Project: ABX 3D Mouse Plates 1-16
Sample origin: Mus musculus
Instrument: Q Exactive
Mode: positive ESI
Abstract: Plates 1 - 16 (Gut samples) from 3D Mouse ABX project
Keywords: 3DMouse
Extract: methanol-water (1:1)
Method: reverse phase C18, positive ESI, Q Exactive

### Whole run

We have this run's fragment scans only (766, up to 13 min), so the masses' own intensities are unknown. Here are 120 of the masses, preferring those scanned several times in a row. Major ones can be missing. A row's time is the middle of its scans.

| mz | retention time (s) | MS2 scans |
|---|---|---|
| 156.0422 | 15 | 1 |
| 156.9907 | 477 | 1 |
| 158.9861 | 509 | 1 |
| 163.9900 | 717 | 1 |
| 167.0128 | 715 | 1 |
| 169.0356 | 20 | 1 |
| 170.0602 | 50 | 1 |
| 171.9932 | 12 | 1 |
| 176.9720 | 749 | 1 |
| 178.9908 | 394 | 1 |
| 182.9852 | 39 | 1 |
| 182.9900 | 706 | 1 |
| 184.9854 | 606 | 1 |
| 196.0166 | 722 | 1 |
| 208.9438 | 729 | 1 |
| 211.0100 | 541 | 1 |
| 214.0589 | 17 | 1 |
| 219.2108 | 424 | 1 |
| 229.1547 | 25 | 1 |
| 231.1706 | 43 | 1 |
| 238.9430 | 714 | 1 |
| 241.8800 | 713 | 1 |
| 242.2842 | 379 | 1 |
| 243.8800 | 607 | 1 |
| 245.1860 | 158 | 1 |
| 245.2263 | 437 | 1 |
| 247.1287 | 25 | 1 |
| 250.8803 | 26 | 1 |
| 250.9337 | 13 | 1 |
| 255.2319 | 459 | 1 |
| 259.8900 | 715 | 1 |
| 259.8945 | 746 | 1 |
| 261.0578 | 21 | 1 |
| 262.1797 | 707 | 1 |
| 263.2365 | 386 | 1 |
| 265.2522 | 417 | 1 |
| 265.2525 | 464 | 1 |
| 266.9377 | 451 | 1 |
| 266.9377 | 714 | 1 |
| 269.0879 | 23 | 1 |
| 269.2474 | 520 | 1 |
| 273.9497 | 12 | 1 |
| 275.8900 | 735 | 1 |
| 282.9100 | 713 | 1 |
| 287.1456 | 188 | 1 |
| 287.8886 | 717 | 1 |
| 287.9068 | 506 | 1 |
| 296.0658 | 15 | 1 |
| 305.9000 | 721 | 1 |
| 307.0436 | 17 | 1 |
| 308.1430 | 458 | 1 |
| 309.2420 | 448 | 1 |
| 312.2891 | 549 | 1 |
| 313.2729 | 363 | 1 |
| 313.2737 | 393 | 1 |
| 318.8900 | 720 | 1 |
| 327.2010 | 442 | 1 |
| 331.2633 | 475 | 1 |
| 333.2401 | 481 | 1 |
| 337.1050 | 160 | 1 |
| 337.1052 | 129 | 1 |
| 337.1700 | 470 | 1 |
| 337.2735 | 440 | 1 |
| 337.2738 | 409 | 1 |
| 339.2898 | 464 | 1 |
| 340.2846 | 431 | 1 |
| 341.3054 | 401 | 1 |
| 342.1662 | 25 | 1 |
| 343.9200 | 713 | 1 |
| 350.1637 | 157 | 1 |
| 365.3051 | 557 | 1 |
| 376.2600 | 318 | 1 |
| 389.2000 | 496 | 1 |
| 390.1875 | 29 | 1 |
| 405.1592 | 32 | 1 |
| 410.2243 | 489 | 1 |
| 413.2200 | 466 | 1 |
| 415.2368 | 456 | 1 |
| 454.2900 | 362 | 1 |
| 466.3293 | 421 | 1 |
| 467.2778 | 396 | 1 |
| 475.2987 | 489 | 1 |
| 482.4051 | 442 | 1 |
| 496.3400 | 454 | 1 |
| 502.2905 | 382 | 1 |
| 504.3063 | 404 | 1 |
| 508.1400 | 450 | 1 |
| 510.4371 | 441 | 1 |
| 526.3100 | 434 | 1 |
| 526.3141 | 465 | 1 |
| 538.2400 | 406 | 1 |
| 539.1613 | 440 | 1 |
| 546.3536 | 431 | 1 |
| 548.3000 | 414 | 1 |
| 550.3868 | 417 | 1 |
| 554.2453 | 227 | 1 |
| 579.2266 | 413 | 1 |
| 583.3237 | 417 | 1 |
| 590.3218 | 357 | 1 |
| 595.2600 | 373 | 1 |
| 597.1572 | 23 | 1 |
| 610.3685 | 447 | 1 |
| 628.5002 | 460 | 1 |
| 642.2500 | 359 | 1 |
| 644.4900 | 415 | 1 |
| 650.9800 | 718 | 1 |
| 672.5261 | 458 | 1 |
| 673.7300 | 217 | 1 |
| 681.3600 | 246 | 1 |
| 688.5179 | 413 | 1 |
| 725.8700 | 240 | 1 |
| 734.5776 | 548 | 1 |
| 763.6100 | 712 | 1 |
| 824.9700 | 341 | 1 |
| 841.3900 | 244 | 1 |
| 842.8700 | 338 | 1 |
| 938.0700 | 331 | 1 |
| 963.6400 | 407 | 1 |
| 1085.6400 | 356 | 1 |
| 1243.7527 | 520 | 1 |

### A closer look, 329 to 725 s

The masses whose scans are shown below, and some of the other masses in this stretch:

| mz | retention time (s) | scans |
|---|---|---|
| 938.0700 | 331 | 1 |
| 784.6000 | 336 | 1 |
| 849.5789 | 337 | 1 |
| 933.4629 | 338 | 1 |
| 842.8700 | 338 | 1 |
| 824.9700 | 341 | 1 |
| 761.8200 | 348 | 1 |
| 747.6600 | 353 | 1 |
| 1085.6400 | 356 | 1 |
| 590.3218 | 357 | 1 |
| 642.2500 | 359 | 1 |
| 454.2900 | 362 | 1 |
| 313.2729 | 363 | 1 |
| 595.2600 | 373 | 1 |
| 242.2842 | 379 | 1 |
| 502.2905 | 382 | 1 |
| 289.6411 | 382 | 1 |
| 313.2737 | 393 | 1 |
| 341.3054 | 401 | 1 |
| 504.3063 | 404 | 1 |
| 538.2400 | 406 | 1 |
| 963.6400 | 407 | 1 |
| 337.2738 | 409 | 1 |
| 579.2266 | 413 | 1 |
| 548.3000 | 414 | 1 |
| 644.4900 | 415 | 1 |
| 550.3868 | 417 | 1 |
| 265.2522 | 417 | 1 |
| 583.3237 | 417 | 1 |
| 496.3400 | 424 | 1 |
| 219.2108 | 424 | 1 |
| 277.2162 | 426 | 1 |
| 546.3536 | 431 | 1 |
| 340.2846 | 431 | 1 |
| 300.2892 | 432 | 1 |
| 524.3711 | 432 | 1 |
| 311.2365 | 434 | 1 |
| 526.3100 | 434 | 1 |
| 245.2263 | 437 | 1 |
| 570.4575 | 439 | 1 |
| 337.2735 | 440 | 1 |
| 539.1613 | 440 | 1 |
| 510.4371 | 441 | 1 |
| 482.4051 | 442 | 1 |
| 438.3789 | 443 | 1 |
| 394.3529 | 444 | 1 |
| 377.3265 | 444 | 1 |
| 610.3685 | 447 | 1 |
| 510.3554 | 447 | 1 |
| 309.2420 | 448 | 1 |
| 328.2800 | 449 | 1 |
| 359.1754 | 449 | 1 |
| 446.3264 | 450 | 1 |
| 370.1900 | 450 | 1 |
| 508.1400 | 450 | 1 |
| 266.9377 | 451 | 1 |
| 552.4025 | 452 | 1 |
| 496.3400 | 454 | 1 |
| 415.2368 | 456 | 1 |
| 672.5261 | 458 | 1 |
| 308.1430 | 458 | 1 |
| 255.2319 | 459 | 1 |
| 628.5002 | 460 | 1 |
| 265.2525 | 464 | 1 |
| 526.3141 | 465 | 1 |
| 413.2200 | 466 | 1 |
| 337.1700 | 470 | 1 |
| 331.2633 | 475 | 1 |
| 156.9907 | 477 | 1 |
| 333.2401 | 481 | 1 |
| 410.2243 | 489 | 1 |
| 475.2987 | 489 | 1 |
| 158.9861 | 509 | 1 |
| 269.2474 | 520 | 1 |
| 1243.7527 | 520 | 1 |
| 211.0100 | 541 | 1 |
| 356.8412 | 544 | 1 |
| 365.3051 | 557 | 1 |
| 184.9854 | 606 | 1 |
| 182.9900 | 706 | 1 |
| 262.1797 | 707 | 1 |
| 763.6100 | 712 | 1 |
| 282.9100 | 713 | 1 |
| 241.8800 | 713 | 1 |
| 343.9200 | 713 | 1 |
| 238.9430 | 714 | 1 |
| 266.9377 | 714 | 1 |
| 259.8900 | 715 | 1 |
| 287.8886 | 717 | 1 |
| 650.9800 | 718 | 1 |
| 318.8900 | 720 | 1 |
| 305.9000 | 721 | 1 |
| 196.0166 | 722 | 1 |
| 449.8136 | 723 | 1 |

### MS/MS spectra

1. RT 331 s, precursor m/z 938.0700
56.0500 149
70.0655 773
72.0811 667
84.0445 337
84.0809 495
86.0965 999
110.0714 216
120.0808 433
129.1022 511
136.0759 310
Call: Low-mass fragments fit 129.1022 C6H13N2O+, 86.0965 C5H12N+, 84.0809 C5H10N+, 72.0811 C4H10N+, 70.0655 C4H8N+. Possible markers: 86.0965 (leucine or isoleucine immonium), 84.0809 (lysine or pipecolate immonium), 70.0655 (proline immonium).

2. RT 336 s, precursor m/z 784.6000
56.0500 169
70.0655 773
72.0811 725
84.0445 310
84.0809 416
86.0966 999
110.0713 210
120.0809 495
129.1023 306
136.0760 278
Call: Low-mass fragments fit 120.0809 C8H10N+, 86.0966 C5H12N+, 84.0809 C5H10N+, 72.0811 C4H10N+, 70.0655 C4H8N+. Possible markers: 120.0809 (phenylalanine immonium), 86.0966 (leucine or isoleucine immonium), 84.0809 (lysine or pipecolate immonium).

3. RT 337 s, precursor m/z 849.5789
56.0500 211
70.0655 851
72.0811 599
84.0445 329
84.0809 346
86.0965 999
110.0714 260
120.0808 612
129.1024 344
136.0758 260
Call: Low-mass fragments fit 120.0808 C8H10N+, 86.0965 C5H12N+, 84.0809 C5H10N+, 72.0811 C4H10N+, 70.0655 C4H8N+. Possible markers: 120.0808 (phenylalanine immonium), 86.0965 (leucine or isoleucine immonium), 84.0809 (lysine or pipecolate immonium).

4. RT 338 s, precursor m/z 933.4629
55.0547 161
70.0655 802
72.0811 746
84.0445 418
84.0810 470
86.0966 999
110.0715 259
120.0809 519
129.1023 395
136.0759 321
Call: Low-mass fragments fit 120.0809 C8H10N+, 86.0966 C5H12N+, 84.0810 C5H10N+, 72.0811 C4H10N+, 70.0655 C4H8N+. Possible markers: 120.0809 (phenylalanine immonium), 86.0966 (leucine or isoleucine immonium), 84.0810 (lysine or pipecolate immonium).

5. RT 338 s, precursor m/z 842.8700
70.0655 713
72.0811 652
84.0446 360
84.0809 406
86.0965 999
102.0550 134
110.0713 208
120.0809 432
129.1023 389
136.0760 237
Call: Low-mass fragments fit 120.0809 C8H10N+, 86.0965 C5H12N+, 84.0809 C5H10N+, 72.0811 C4H10N+, 70.0655 C4H8N+. Possible markers: 120.0809 (phenylalanine immonium), 86.0965 (leucine or isoleucine immonium), 84.0809 (lysine or pipecolate immonium).

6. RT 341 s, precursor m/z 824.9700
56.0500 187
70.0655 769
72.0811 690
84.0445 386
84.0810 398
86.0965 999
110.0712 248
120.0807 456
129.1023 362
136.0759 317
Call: Low-mass fragments fit 120.0807 C8H10N+, 86.0965 C5H12N+, 84.0810 C5H10N+, 72.0811 C4H10N+, 70.0655 C4H8N+. Possible markers: 120.0807 (phenylalanine immonium), 86.0965 (leucine or isoleucine immonium), 84.0810 (lysine or pipecolate immonium).

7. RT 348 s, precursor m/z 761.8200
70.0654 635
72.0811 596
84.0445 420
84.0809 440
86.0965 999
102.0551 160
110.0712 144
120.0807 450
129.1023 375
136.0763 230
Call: Low-mass fragments fit 120.0807 C8H10N+, 86.0965 C5H12N+, 84.0809 C5H10N+, 72.0811 C4H10N+, 70.0654 C4H8N+. Possible markers: 120.0807 (phenylalanine immonium), 86.0965 (leucine or isoleucine immonium), 84.0809 (lysine or pipecolate immonium).

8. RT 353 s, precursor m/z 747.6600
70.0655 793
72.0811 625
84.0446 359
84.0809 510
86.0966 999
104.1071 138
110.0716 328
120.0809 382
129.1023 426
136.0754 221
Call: Low-mass fragments fit 129.1023 C6H13N2O+, 86.0966 C5H12N+, 84.0809 C5H10N+, 72.0811 C4H10N+, 70.0655 C4H8N+. Possible markers: 86.0966 (leucine or isoleucine immonium), 84.0809 (lysine or pipecolate immonium), 70.0655 (proline immonium). Ranked ion formulas (unconfirmed): C46H87N2O5+, score 0.33.

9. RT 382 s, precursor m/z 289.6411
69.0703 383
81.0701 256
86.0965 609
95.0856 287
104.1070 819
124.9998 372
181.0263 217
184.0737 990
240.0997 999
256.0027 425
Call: Low-mass fragments fit 86.0965 C5H12N+, 81.0701 C6H9+, 69.0703 C5H9+.

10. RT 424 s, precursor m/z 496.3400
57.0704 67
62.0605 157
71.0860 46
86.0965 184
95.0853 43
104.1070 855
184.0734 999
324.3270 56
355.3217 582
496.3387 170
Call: Fragments: 355.3217 C22H43O3+, 184.0734 C5H15NO4P+, 104.1070 C5H14NO+. Ion formula C24H51NO7P+; adduct and structure open. (p = 1.00)

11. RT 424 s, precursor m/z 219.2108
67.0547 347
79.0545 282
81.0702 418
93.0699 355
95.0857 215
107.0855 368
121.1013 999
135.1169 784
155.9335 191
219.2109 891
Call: Fragment formulas: 135.1169 C10H15+, 121.1013 C9H13+, 81.0702 C6H9+. Ion formula C16H27+; adduct and structure open. (p = 1.00)

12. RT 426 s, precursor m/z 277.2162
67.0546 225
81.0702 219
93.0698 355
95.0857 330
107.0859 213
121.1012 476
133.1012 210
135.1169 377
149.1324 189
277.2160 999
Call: Fragment formulas: 135.1169 C10H15+, 121.1012 C9H13+, 95.0857 C7H11+, 93.0698 C7H9+, 81.0702 C6H9+, 67.0546 C5H7+. Ion formula C18H29O2+; adduct and structure open. (p = 1.00) Class: Fatty Acyls.

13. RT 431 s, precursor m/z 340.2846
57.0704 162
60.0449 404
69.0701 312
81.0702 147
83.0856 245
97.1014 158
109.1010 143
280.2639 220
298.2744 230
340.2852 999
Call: Ion formula C20H38NO3+; adduct and structure open. (p = 1.00)

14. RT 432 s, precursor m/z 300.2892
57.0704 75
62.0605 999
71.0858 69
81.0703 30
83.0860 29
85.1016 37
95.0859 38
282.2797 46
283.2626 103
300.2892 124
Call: Palmitoylethanolamide, C18H37NO2, [M+H]+, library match (level 2). SMILES CCCCCCCCCCCCCCCC(=O)NCCO In shorthand, NAE 16:0. Chain, branch and double-bond positions are not determined.

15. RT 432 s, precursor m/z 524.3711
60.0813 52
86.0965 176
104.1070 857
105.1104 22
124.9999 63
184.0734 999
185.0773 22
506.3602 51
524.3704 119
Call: Peaks explained: 184.0734 C5H15NO4P+, 104.1070 C5H14NO+, 86.0965 C5H12N+. Fragments are those of a lysophosphatidylcholine. Mass fits LPC 18:0, C26H54NO7P, as [M+H]+.

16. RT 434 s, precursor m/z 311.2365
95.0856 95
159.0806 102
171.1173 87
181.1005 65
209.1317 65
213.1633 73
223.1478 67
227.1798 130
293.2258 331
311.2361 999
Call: Best ion formula, uncertain: C22H31O+. (p = 0.83)

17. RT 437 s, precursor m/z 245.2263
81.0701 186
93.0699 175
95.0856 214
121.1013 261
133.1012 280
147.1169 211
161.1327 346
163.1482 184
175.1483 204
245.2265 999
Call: Ion formula C18H29+; adduct and structure open. (p = 1.00)

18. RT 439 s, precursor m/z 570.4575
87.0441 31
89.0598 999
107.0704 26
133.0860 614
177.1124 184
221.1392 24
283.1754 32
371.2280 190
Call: Likely formula C29H60O9 ([M+NH4]+, ion C29H64NO9+). (p = 0.96). Class: Organooxygen compounds.
Structure candidates for C29H60O9 [M+NH4]+, most likely first:
- CCCCCCCCCCCC(C)OCCOCCOCCOCCOCCOCCOCCOCCO (0.26)
- CCCCCCCCCCCCCOCCOCCOCCOCCOCCOCCOCCOCCO (0.14)
- CCCCCCCCCCC(CC)OCCOCCOCCOCCOCCOCCOCCOCCO (in silico) (0.04)
- CCCCCCC(CCCCCC)OCCOCCOCCOCCOCCOCCOCCOCCO (in silico) (0.03)
- other (0.53)

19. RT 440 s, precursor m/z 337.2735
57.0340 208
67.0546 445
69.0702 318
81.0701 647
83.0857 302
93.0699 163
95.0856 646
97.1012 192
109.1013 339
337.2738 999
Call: Ion formula C21H37O3+; adduct and structure open. (p = 1.00)

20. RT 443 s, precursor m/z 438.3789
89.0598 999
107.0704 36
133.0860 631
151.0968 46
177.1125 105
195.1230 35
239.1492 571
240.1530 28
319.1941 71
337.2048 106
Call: Fragments: 239.1492 C10H23O6+, 151.0968 C6H15O4+. Likely formula C23H48O6 ([M+NH4]+, ion C23H52NO6+). (p = 0.97). Class: Organooxygen compounds.
Structure candidates for C23H48O6 [M+NH4]+, most likely first:
- 2-[2-[2-[2-(2-tridecoxyethoxy)ethoxy]ethoxy]ethoxy]ethanol, CCCCCCCCCCCCCOCCOCCOCCOCCOCCO (0.14)
- CCCCCCCCCCCC(C)OCCOCCOCCOCCOCCO (in silico) (0.09)
- CCCCCCCC(CCCCC)OCCOCCOCCOCCOCCO (0.03)
- other (0.74)

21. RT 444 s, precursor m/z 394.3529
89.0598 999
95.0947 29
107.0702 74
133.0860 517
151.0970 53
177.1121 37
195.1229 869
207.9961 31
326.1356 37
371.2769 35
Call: Fragments: 195.1229 C8H19O5+, 107.0702 C4H11O3+. Likely formula C21H44O5 ([M+NH4]+, ion C21H48NO5+). (p = 0.98). Class: Organooxygen compounds.
Structure candidates for C21H44O5 [M+NH4]+, most likely first:
- 2-[2-[2-(2-tridecoxyethoxy)ethoxy]ethoxy]ethanol, CCCCCCCCCCCCCOCCOCCOCCOCCO (0.13)
- 2-[2-[2-(2-tridecan-7-yloxyethoxy)ethoxy]ethoxy]ethanol, CCCCCCC(CCCCCC)OCCOCCOCCOCCO (0.06)
- CCCCCCCCCCCC(C)OCCOCCOCCOCCO (in silico) (0.04)
- other (0.77)

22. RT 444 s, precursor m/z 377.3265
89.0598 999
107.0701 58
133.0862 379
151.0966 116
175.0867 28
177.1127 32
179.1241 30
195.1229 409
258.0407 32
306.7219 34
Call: Appears at about the same time as scan 21, and the two masses fit one molecule, C21H44O5, as [M+NH4]+ there and [M+H]+ here. So this ion is probably C21H45O5+.
Structure candidates for C21H44O5 [M+H]+, most likely first:
- 2-[2-[2-(2-tridecoxyethoxy)ethoxy]ethoxy]ethanol, CCCCCCCCCCCCCOCCOCCOCCOCCO (0.46)
- 2-[2-[2-[2-(11-methyldodecoxy)ethoxy]ethoxy]ethoxy]ethanol, CC(C)CCCCCCCCCCOCCOCCOCCOCCO (0.03)
- other (0.51)

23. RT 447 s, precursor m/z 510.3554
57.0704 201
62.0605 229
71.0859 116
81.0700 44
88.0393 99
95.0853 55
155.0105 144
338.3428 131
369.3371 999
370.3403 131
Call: Fragments are those of a lysophosphatidylethanolamine. Mass fits LPE 20:0, C25H52NO7P, as [M+H]+. Branching and the place of the chain on the backbone are not determined.

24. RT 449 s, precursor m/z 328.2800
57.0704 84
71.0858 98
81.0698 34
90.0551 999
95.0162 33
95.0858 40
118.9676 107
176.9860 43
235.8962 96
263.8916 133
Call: Low-mass fragments fit 90.0551 C3H8NO2+, 71.0858 C5H11+, 57.0704 C4H9+.

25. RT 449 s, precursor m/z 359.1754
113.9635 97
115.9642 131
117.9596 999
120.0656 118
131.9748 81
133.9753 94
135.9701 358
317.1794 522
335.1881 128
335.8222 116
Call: Low-mass fragments fit 120.0656 C4H10NO3+.

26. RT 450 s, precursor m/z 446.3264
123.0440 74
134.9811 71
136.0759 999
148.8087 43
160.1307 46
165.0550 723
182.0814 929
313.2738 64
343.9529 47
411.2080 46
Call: Ion formula C27H44NO4+; adduct and structure open. (p = 1.00)

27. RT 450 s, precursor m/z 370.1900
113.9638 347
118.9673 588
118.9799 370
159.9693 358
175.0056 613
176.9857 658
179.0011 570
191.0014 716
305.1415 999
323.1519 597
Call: Ranked ion formulas (unconfirmed): C15H32NO7S+, score 0.46.

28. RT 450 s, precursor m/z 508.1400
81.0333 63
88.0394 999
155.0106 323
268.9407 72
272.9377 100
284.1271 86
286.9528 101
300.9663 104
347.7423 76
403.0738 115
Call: Low-mass fragments fit 88.0394 C3H6NO2+. Ranked ion formulas (unconfirmed): C14H32NNaO15P+, score 0.12.

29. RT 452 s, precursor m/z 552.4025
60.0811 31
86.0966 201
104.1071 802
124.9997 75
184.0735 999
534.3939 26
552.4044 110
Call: [M+H]+ of LPC 20:0, C28H58NO7P (rule-based lipid annotation). Branching and the place of the chain on the backbone are not determined.

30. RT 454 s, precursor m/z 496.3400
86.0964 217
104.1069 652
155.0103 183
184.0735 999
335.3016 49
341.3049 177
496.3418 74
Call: Assigned ions: 184.0735 C5H15NO4P+, 155.0103 C3H8O5P+, 104.1069 C5H14NO+, 86.0964 C5H12N+. Fragments are those of a lysophosphatidylcholine. Mass fits LPC 16:0, C24H50NO7P, as [M+H]+.

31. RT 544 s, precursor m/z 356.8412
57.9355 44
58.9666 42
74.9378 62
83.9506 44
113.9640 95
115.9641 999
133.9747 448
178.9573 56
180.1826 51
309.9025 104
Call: Likely inorganic or metal-containing ion. (p = 0.80)

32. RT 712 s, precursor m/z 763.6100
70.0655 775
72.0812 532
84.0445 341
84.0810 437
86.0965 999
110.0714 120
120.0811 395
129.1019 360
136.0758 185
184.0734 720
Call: Low-mass fragments fit 120.0811 C8H10N+, 86.0965 C5H12N+, 84.0810 C5H10N+, 72.0812 C4H10N+, 70.0655 C4H8N+. Possible markers: 120.0811 (phenylalanine immonium), 84.0810 (lysine or pipecolate immonium), 70.0655 (proline immonium).

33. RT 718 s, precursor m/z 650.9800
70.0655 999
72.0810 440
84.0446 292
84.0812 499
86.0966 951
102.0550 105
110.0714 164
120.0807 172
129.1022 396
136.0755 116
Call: Low-mass fragments fit 129.1022 C6H13N2O+, 86.0966 C5H12N+, 84.0812 C5H10N+, 72.0810 C4H10N+, 70.0655 C4H8N+. Possible markers: 86.0966 (leucine or isoleucine immonium), 84.0812 (lysine or pipecolate immonium), 70.0655 (proline immonium).

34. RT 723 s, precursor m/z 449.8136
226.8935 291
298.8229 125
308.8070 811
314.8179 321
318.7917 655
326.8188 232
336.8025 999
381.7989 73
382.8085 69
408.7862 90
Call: Likely inorganic or metal-containing ion. (p = 0.80)

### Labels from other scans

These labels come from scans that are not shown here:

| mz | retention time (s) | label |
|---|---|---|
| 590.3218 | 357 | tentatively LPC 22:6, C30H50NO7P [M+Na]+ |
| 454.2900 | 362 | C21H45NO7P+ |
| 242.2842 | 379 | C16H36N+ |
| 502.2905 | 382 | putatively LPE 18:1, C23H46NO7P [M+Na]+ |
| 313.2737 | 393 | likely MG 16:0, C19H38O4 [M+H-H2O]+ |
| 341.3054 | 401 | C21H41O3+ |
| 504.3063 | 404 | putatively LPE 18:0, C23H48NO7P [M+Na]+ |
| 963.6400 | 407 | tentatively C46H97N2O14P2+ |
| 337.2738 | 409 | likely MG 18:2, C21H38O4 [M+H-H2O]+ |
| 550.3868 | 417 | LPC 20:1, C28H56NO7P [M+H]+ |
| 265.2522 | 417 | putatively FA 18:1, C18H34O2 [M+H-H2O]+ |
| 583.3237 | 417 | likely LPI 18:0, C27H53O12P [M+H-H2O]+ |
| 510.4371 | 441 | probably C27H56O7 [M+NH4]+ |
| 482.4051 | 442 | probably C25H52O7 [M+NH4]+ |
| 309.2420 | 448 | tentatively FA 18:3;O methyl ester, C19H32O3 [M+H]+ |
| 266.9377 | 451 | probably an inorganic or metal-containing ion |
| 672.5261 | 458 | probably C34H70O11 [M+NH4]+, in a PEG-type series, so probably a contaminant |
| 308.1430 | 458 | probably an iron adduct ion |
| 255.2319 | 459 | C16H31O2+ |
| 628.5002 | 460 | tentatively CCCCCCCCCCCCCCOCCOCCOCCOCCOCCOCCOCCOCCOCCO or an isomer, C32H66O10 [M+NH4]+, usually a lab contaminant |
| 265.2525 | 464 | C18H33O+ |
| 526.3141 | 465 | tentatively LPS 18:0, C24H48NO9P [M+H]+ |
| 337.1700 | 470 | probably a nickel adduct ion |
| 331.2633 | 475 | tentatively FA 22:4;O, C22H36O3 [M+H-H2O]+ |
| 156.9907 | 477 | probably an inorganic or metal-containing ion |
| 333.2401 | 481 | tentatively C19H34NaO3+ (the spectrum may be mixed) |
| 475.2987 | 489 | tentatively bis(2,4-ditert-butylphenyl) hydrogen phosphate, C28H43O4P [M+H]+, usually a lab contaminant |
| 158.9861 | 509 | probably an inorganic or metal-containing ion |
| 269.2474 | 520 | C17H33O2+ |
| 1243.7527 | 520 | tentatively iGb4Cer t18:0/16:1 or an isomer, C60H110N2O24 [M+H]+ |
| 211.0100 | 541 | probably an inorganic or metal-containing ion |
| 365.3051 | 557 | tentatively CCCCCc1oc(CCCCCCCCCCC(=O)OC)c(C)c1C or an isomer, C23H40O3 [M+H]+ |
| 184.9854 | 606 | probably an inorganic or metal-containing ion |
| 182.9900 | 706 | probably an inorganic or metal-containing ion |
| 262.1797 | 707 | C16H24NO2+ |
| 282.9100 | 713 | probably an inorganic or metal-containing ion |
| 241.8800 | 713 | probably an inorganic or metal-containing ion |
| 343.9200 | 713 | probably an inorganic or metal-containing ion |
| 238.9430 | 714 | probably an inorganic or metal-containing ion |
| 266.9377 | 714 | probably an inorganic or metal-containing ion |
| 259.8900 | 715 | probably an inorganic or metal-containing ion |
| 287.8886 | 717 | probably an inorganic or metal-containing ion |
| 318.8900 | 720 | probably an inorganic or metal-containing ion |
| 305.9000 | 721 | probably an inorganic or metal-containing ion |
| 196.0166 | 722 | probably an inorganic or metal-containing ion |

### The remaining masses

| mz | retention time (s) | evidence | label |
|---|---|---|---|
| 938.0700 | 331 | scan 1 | unlabelled |
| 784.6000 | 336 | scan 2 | unlabelled |
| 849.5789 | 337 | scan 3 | unlabelled |
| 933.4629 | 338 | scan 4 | unlabelled |
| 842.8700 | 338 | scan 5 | unlabelled |
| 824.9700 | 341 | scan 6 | unlabelled |
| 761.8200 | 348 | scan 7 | unlabelled |
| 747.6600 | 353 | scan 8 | unlabelled |
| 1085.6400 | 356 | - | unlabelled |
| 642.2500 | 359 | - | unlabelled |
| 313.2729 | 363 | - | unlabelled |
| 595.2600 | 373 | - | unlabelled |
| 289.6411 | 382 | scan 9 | unlabelled |
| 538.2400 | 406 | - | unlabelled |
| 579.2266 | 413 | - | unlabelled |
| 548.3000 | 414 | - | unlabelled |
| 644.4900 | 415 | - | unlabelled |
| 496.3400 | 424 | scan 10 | C24H51NO7P+ |
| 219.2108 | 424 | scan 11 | C16H27+ |
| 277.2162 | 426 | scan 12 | C18H29O2+ |
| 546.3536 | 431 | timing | probably [M+Na]+ of the molecule that gives 524.3711 (LPC 18:0) |
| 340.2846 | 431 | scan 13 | C20H38NO3+ |
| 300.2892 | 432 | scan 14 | putatively Palmitoylethanolamide or an isomer, C18H37NO2 [M+H]+ |
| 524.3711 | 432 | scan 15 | LPC 18:0, C26H54NO7P [M+H]+ |
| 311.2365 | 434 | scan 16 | tentatively C22H31O+ |
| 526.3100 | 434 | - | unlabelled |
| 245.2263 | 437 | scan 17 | C18H29+ |
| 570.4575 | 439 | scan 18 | probably C29H60O9 [M+NH4]+ |
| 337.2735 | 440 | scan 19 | C21H37O3+ |
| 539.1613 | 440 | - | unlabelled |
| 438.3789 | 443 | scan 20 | probably C23H48O6 [M+NH4]+ |
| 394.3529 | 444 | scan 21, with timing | probably [M+NH4]+ of the molecule that gives 377.3265 (C21H44O5) |
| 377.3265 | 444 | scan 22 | probably C21H44O5 [M+H]+ |
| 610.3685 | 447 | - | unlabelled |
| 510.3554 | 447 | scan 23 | LPE 20:0, C25H52NO7P [M+H]+ |
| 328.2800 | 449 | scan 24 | unlabelled |
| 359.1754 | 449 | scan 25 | unlabelled |
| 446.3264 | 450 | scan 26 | C27H44NO4+ |
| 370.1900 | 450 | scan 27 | unlabelled |
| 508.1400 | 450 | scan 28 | unlabelled |
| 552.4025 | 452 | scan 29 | LPC 20:0, C28H58NO7P [M+H]+ |
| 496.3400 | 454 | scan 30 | LPC 16:0, C24H50NO7P [M+H]+ |
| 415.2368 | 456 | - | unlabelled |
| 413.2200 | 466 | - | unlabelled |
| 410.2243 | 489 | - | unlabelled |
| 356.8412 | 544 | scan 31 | probably an inorganic or metal-containing ion |
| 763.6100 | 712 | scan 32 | unlabelled |
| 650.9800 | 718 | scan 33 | unlabelled |
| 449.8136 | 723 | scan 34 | probably an inorganic or metal-containing ion |

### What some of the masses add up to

- At 432 s, 2 masses probably come from one molecule, LPC 18:0 (C26H54NO7P): 524.3711 [M+H]+ and 546.3536 [M+Na]+.
- At 444 s, 2 masses probably come from one molecule, C21H44O5: 377.3265 [M+H]+ and 394.3529 [M+NH4]+.